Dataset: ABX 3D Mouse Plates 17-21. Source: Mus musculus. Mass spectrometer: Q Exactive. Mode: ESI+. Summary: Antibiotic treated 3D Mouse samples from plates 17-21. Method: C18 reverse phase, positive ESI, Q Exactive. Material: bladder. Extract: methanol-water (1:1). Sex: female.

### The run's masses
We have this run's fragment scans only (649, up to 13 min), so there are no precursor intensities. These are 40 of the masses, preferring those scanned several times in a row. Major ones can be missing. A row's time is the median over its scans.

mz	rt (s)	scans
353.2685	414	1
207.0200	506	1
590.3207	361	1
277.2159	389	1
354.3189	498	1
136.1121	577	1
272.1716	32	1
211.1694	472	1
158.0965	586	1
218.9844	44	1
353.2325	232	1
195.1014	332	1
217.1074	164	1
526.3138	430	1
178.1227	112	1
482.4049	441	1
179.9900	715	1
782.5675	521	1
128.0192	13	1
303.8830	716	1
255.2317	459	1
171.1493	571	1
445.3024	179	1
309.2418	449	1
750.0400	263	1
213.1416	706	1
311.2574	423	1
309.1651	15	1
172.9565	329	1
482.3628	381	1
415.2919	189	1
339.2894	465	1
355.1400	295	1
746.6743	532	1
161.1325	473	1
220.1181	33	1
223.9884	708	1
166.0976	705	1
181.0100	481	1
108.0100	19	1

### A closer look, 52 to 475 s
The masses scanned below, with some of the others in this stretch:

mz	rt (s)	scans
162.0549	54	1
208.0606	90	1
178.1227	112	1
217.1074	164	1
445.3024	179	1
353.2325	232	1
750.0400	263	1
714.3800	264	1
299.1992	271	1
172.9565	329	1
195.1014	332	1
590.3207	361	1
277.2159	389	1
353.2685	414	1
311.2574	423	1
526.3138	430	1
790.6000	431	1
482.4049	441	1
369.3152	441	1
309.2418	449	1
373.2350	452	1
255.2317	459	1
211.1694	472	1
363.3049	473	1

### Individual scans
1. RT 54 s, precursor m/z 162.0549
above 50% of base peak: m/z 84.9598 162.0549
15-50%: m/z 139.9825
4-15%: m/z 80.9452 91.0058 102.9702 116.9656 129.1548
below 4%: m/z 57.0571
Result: Likely metal adduct ion. Estimated probability 0.53.

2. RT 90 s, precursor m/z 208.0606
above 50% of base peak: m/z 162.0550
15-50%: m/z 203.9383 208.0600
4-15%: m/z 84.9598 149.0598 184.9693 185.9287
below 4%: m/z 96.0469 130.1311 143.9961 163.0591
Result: C10H10NO4+; most likely C10H9NO4 as [M+H]+. No structure assigned. Estimated probability 0.89.
Peak formulas, by exact mass:
  149.0598 C9H9O2+ loss of CHNO2
  162.0550 C9H8NO2+ loss of CH2O2
  208.0600 precursor

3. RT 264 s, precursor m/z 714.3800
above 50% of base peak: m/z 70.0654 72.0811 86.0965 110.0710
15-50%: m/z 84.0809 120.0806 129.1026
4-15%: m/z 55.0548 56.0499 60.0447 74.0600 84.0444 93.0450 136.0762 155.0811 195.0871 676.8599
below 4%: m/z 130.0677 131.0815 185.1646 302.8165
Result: Unknown.

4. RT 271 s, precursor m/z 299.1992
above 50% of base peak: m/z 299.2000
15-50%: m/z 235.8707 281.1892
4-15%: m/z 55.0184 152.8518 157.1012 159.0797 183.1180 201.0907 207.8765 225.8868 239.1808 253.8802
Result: The ion is C20H27O2+. A better scan would help confirm this.

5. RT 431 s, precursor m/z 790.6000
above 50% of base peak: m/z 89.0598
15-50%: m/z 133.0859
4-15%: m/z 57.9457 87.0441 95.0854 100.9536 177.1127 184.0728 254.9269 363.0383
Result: No confident match or formula.

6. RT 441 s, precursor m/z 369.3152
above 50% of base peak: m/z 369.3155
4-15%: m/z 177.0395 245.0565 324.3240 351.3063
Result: Ion formula probably C26H41O+. A better scan would help confirm this.

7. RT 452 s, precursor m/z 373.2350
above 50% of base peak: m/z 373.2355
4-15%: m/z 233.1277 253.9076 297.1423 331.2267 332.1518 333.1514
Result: Ion formula probably C21H34NaO4+. A better scan would help confirm this.

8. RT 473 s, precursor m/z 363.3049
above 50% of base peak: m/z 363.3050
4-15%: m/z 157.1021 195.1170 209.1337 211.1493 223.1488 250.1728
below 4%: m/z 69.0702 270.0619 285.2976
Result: Ion formula probably C27H39+. A better scan would help confirm this. Estimated probability 0.89.
Peak formulas, by exact mass:
  69.0702 C5H9+
  157.1021 C12H13+
  195.1170 C15H15+
  223.1488 C17H19+
  363.3050 precursor

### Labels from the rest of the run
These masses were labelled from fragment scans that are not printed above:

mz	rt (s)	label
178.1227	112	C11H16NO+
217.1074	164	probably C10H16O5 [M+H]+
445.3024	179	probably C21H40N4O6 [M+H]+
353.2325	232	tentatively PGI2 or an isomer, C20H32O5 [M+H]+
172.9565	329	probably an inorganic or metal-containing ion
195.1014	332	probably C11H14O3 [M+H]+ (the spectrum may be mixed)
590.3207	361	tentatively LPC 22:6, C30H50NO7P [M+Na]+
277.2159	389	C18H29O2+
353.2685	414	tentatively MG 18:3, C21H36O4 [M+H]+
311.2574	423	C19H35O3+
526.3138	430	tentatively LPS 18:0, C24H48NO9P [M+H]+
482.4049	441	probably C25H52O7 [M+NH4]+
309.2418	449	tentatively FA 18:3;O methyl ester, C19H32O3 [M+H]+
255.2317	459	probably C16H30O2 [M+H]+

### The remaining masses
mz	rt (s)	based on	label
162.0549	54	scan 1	probably a metal adduct ion
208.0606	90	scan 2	probably C10H9NO4 [M+H]+
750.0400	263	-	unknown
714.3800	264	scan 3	unknown
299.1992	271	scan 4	probably C20H27O2+
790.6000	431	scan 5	unknown
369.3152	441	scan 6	tentatively C26H41O+
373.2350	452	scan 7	tentatively C21H34NaO4+
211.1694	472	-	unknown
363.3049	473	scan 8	tentatively C27H39+